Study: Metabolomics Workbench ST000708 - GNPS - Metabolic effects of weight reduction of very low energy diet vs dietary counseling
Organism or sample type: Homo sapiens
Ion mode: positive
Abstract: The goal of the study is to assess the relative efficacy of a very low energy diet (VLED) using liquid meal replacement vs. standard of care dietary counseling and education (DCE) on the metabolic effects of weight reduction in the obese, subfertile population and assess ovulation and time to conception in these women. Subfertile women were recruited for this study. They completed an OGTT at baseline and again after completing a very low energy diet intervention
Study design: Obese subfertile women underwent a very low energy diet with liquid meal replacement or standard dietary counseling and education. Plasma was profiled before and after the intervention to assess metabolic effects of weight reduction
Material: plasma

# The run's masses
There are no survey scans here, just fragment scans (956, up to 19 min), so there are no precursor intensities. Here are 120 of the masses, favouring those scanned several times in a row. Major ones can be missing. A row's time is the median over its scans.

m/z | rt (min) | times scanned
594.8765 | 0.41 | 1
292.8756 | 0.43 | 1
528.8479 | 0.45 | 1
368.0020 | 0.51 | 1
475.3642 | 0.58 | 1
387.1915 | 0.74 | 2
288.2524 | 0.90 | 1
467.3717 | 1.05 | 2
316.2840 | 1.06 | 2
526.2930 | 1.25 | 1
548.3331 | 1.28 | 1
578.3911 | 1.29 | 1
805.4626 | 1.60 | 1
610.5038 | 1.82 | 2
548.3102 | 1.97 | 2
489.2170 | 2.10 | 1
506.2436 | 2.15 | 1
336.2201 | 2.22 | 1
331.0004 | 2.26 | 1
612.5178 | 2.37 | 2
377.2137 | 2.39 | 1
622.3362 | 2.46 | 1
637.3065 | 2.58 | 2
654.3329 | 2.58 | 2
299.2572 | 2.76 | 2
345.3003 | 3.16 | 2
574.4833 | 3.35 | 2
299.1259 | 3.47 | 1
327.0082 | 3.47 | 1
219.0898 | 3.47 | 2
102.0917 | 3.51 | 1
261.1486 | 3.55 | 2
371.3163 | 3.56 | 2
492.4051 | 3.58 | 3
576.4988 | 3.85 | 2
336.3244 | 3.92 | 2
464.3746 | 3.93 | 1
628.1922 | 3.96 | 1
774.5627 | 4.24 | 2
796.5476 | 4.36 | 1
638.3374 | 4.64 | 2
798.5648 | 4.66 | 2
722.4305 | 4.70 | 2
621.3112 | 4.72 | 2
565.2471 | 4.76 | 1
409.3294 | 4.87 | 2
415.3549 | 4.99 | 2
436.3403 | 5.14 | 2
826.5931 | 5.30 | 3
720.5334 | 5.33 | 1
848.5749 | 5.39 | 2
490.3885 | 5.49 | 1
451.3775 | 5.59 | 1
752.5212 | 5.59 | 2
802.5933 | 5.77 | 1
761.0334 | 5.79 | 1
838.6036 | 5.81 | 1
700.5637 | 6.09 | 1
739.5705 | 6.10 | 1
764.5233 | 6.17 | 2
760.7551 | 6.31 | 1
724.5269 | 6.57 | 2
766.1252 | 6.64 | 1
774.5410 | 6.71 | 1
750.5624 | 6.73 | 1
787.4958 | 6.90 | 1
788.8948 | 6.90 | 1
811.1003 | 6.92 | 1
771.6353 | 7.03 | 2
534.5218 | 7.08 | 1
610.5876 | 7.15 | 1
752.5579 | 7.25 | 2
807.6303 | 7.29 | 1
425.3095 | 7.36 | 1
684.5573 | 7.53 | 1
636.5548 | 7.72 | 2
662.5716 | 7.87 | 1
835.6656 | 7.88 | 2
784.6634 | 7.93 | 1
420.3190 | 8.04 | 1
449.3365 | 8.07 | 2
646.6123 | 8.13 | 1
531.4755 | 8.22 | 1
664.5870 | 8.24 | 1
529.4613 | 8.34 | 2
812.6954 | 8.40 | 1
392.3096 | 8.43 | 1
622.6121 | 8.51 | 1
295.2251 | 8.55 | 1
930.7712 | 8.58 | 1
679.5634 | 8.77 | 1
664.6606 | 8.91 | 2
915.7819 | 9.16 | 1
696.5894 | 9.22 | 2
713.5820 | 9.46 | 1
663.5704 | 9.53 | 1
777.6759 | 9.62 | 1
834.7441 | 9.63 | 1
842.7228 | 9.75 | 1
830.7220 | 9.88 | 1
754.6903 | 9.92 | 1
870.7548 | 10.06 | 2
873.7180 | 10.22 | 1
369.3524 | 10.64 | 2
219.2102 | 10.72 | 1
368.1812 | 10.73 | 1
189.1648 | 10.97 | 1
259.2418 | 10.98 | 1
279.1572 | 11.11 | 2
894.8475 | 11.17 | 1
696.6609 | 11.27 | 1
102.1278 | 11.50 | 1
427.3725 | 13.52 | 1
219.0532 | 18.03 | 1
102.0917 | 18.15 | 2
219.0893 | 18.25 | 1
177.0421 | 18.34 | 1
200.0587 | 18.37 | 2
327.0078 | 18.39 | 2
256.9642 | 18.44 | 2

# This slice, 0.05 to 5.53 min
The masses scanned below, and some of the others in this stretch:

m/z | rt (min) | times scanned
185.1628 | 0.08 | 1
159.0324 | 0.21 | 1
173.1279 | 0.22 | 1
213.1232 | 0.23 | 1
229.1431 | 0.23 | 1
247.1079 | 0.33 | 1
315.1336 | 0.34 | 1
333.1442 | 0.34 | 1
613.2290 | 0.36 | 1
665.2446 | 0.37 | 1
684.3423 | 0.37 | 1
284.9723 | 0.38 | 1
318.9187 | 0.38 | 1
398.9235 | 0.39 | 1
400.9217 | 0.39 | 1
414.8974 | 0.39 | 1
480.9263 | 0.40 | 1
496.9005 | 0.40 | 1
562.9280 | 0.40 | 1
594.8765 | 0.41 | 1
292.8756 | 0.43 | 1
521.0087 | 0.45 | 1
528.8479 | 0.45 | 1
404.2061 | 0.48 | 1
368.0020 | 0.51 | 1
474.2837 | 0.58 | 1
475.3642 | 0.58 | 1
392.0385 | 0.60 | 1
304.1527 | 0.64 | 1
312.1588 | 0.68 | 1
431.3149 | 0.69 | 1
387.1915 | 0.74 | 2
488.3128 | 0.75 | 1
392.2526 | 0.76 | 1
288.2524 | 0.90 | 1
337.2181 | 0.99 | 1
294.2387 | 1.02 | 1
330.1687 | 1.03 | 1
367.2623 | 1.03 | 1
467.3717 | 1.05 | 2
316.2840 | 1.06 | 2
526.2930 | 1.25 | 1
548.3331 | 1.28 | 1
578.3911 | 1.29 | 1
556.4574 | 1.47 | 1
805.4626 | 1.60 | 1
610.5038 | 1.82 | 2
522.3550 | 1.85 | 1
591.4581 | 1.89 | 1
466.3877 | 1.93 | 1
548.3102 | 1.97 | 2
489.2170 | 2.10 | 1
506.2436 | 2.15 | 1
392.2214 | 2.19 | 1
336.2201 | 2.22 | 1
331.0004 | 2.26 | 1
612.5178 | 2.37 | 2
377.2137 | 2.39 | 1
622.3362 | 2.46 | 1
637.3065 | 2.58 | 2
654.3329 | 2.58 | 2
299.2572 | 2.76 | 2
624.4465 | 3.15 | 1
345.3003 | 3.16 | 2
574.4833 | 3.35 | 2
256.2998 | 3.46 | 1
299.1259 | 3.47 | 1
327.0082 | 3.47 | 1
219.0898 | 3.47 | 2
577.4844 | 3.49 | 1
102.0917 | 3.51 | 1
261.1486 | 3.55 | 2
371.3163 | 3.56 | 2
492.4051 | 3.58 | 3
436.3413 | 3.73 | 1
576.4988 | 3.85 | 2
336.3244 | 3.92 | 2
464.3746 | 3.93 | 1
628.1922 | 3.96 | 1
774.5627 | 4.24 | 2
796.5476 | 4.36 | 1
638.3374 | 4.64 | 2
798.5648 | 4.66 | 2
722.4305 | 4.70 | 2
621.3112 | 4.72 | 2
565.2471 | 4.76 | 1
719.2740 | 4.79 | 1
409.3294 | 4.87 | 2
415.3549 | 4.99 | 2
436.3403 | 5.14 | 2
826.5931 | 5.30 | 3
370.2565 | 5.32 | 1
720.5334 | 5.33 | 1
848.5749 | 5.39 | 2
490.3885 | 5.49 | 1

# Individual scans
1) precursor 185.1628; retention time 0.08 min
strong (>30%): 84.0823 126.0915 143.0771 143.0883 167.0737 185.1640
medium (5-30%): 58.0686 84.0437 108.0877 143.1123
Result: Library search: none. Formula: undetermined.

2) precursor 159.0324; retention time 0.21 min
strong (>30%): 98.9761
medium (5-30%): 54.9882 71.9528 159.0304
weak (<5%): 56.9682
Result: Reads as inorganic or metal-containing ion. (p = 0.80)

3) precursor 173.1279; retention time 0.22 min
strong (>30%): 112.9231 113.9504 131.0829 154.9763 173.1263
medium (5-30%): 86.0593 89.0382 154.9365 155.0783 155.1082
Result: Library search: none. Formula: undetermined. By mass alone: 86.0593 C4H8NO+.

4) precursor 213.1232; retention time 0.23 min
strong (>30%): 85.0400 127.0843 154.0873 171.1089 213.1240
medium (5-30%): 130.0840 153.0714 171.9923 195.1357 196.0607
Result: Fragments: 154.0873 C8H12NO2+, 85.0400 C3H5N2O+. Best ion formula, uncertain: C10H17N2O3+.

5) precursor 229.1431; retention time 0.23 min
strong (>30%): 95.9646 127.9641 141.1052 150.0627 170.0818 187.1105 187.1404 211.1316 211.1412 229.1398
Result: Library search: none. Formula: undetermined. Neutral losses: H2O to 211.1316. By mass alone: 170.0818 C8H12NO3+.

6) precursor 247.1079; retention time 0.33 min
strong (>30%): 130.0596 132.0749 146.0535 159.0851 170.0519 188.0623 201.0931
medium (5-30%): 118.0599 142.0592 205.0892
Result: Ion formula C13H15N2O3+; adduct and structure open. Some main peaks are unassigned, so the spectrum may be mixed.

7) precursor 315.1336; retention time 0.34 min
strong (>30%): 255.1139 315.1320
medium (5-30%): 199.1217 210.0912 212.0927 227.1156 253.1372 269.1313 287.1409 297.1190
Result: Peaks explained: 287.1409 C16H19N2O3+, 255.1139 C15H15N2O2+, 212.0927 C10H14NO4+. Tentatively C=CC1=C(C)C(=O)NC1=Cc1[nH]c(C=O)c(CCC(=O)O)c1C or a related isomer (C17H18N2O4, [M+H]+).

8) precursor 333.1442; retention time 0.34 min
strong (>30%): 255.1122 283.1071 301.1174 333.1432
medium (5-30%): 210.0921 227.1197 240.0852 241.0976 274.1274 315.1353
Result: Fragment formulas: 301.1174 C16H17N2O4+, 255.1122 C15H15N2O2+. Ion C17H21N2O5+, likely [M+H]+ of C17H20N2O5; structure open. (p = 0.79)

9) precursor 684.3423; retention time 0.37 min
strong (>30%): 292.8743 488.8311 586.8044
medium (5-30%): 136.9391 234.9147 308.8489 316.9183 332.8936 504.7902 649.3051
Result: Ion formula C30H54NO16+; adduct and structure open. A better scan would help confirm this. Some main peaks are unassigned, so the spectrum may be mixed.

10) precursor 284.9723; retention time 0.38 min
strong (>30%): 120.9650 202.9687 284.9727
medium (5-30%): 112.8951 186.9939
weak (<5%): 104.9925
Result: Reads as inorganic or metal-containing ion. (p = 0.80)

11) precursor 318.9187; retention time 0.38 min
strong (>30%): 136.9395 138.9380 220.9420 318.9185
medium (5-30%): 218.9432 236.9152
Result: Reads as inorganic or metal-containing ion. (p = 0.80)

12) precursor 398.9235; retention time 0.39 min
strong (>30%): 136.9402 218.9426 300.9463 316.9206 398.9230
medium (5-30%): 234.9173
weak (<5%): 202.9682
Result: Reads as inorganic or metal-containing ion. (p = 0.80)

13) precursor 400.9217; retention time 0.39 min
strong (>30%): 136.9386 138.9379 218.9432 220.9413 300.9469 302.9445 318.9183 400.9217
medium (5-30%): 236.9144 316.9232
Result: Reads as inorganic or metal-containing ion. (p = 0.80)

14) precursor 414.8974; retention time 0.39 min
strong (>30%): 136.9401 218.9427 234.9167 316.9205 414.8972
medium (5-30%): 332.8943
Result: Reads as inorganic or metal-containing ion. (p = 0.80)

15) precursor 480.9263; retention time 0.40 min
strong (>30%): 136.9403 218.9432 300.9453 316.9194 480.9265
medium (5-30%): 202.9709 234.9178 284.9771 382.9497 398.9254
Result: Reads as inorganic or metal-containing ion. (p = 0.80)

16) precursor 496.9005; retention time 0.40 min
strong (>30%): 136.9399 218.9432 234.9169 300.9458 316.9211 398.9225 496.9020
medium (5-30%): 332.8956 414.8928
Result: Reads as inorganic or metal-containing ion. (p = 0.80)

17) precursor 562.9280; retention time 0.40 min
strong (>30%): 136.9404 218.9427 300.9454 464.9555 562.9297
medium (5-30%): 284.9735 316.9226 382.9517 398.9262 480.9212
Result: Reads as inorganic or metal-containing ion. (p = 0.80)

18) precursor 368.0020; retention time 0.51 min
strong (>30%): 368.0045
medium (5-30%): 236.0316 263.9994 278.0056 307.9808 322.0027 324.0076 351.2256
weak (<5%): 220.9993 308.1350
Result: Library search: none. Formula: undetermined. Neutral losses: C2H4O2 to 307.9808.

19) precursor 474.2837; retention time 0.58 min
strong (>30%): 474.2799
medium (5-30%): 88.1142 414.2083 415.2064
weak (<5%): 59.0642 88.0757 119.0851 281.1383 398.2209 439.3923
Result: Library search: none. Formula: undetermined. By mass alone: 119.0851 C9H11+, 88.0757 C4H10NO+.

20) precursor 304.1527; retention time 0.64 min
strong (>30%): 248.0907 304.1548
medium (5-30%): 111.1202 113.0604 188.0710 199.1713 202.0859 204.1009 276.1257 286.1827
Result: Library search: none. Formula: undetermined. Neutral losses: C4H8 to 248.0907. By mass alone: 113.0604 C6H9O2+.

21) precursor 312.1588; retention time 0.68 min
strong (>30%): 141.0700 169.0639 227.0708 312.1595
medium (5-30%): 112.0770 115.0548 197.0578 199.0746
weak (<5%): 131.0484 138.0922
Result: Peaks explained: 227.0708 C14H11O3+, 169.0639 C12H9O+, 141.0700 C11H9+. Ion formula C19H22NO3+; adduct and structure open. (p = 1.00)

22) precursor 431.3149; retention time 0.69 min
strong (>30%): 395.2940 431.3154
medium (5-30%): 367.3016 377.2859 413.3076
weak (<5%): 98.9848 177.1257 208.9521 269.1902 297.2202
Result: Assigned ions: 413.3076 C27H41O3+, 395.2940 C27H39O2+, 377.2859 C27H37O+. Level 3: C27H42O4 | [M+H]+ | CC(CCCC(C)C1CCC2C3C(O)CC4=CC(=O)CCC4(C)C3CCC12C)C(=O)O or isomer

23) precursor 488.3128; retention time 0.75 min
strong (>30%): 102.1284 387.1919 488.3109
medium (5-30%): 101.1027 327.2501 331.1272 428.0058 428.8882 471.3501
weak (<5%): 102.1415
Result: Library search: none. Candidate ion formulas, none certain: C23H48NNaO6P+, score 0.23. By mass alone: 102.1284 C6H16N+.

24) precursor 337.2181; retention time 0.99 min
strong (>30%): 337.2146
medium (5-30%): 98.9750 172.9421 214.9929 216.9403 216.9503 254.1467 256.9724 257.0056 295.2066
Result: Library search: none. Formula: undetermined. Neutral losses: C2H2O to 295.2066.

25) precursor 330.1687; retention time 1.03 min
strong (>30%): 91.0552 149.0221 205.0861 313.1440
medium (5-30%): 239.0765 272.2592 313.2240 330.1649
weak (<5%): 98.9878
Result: Ion formula C19H24NO4+; adduct and structure open. Another ion of the same compound would help confirm this. (p = 0.91)

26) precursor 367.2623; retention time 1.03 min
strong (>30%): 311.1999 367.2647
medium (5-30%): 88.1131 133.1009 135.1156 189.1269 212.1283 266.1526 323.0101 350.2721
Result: Assigned product ions: 311.1999 C21H27O2+, 189.1269 C13H17O+. Best ion formula, uncertain: C25H35O2+. (p = 0.76)

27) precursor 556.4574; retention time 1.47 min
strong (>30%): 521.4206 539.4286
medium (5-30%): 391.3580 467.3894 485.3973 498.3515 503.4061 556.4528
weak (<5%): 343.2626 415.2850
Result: Assigned ions: 539.4286 C32H59O6+, 521.4206 C32H57O5+. Best ion formula, uncertain: C32H62NO6+. (p = 0.59).
Structure candidates for C32H58O6 [M+NH4]+, most likely first: 13,20-dioxodotriacontanedioic acid, O=C(O)CCCCCCCCCCCC(=O)CCCCCCC(=O)CCCCCCCCCCCC(=O)O: 34%; other: 66%

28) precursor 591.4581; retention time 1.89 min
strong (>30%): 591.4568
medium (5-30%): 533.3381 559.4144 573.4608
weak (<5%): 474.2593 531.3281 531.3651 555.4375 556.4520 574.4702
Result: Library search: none. Formula: undetermined. Neutral losses: 2 H2O to 555.4375.

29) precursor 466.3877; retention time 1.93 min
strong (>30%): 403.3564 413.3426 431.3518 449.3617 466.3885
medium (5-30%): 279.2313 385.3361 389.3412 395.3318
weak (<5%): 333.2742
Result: Fragments: 449.3617 C28H49O4+, 431.3518 C28H47O3+, 413.3426 C28H45O2+, 403.3564 C27H47O2+. Ion formula C28H52NO4+; adduct and structure open. (p = 1.00)

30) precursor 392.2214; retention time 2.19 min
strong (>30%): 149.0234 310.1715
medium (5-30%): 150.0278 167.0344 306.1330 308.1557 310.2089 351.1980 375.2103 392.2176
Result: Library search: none. Candidate ion formulas, none certain: C17H34N3O5S+, score 0.09.

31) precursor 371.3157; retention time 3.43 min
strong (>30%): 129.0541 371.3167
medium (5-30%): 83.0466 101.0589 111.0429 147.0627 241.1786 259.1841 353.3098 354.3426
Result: Assigned product ions: 129.0541 C6H9O3+, 111.0429 C6H7O2+, 101.0589 C5H9O2+. Ion formula C22H43O4+; adduct and structure open. (p = 0.99)

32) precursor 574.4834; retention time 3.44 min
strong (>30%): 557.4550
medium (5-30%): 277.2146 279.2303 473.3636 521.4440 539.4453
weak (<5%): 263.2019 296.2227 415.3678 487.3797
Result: Assigned ions: 557.4550 C36H61O4+, 539.4453 C36H59O3+, 279.2303 C18H31O2+, 277.2146 C18H29O2+. Ion formula C36H64NO4+; adduct and structure open. (p = 0.99)

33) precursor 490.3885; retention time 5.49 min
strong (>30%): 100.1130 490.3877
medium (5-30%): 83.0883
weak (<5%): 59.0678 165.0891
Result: Ion formula C30H52NO4+; adduct and structure open. (p = 0.91)

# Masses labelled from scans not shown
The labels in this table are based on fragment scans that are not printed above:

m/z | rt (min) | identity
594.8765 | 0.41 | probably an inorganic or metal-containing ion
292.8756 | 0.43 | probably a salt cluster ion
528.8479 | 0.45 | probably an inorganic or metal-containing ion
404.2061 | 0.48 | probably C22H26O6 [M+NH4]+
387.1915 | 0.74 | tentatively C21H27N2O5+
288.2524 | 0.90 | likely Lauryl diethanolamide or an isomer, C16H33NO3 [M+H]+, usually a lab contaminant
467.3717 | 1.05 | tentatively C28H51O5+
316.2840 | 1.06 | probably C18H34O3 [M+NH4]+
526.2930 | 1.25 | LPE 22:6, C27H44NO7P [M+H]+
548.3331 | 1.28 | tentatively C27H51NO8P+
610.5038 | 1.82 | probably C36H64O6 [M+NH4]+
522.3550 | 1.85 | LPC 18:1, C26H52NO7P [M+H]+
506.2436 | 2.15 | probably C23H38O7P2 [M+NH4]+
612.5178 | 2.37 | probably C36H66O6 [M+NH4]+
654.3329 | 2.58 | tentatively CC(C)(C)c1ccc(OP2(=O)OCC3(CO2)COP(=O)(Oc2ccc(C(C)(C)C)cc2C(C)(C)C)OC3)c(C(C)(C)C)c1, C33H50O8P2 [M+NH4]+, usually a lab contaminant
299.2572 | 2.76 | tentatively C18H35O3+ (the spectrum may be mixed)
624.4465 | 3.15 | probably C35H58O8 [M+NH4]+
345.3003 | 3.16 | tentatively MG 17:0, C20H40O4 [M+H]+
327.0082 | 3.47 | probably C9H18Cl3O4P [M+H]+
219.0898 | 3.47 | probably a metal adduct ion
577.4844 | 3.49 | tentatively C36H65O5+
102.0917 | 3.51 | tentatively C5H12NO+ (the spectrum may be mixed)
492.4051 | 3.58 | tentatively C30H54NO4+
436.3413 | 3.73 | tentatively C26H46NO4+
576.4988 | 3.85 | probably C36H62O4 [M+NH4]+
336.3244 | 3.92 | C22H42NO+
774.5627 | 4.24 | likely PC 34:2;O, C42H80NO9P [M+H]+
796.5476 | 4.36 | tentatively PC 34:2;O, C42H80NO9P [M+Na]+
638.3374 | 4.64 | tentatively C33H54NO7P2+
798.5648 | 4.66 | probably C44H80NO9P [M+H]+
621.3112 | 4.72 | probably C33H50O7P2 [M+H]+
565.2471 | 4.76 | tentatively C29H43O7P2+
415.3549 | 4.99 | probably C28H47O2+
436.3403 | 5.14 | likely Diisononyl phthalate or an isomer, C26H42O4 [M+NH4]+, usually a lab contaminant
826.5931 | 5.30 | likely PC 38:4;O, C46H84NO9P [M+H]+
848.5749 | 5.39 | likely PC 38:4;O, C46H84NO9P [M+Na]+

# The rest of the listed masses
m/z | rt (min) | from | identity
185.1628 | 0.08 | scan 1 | unassigned
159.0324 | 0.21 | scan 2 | probably an inorganic or metal-containing ion
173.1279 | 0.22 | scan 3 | unassigned
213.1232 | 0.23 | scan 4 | tentatively C10H17N2O3+
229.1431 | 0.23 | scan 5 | unassigned
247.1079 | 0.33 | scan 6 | probably C13H15N2O3+ (the spectrum may be mixed)
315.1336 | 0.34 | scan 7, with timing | tentatively C=CC1=C(C)C(=O)NC1=Cc1[nH]c(C=O)c(CCC(=O)O)c1C or an isomer, C17H18N2O4 [M+H]+, though it may just be [M+H-H2O]+ of the molecule that gives 333.1442 (C17H20N2O5)
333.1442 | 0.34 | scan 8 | probably C17H20N2O5 [M+H]+
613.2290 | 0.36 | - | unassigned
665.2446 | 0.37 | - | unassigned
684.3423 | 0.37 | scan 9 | probably C30H54NO16+ (the spectrum may be mixed)
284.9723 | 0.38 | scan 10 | probably an inorganic or metal-containing ion
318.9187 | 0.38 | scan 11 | probably an inorganic or metal-containing ion
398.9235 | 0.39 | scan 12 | probably an inorganic or metal-containing ion
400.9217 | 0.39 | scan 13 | probably an inorganic or metal-containing ion
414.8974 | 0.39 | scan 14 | probably an inorganic or metal-containing ion
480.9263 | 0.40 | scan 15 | probably an inorganic or metal-containing ion
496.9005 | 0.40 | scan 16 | probably an inorganic or metal-containing ion
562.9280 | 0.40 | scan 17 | probably an inorganic or metal-containing ion
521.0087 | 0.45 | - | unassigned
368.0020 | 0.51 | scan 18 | unassigned
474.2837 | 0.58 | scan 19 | unassigned
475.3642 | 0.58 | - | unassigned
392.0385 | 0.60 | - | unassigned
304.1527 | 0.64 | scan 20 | unassigned
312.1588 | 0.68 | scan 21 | C19H22NO3+
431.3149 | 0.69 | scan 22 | tentatively CC(CCCC(C)C1CCC2C3C(O)CC4=CC(=O)CCC4(C)C3CCC12C)C(=O)O or an isomer, C27H42O4 [M+H]+
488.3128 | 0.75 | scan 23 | unassigned
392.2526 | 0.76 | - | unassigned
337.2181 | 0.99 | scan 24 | unassigned
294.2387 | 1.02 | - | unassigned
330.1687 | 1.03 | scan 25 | probably C19H24NO4+
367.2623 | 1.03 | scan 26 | tentatively C25H35O2+
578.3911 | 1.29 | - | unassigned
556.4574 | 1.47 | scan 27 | tentatively C32H62NO6+
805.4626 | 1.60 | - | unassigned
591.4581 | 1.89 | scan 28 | unassigned
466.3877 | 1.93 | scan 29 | C28H52NO4+
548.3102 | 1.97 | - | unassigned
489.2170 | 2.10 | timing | probably [M+H]+ of the molecule that gives 506.2436 (C23H38O7P2)
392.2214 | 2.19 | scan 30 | unassigned
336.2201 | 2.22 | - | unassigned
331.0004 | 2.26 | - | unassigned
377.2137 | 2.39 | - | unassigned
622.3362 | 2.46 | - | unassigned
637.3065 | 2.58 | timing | probably [M+H]+ of the molecule that gives 654.3329 (C33H50O8P2), usually a lab contaminant
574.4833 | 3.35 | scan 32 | C36H64NO4+
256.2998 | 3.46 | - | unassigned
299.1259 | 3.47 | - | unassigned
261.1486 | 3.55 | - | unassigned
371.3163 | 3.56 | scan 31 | C22H43O4+
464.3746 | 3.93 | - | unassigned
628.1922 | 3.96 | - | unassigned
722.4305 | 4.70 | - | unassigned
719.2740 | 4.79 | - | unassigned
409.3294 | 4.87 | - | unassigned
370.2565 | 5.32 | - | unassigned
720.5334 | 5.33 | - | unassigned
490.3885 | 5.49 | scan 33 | C30H52NO4+

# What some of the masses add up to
- At 2.15 min, 2 masses probably come from one molecule, C23H38O7P2: 506.2436 [M+NH4]+ and 489.2170 [M+H]+.
- At 2.58 min, 2 masses probably come from one molecule, tentatively CC(C)(C)c1ccc(OP2(=O)OCC3(CO2)COP(=O)(Oc2ccc(C(C)(C)C)cc2C(C)(C)C)OC3)c(C(C)(C)C)c1 (C33H50O8P2), usually a lab contaminant: 654.3329 [M+NH4]+ and 637.3065 [M+H]+.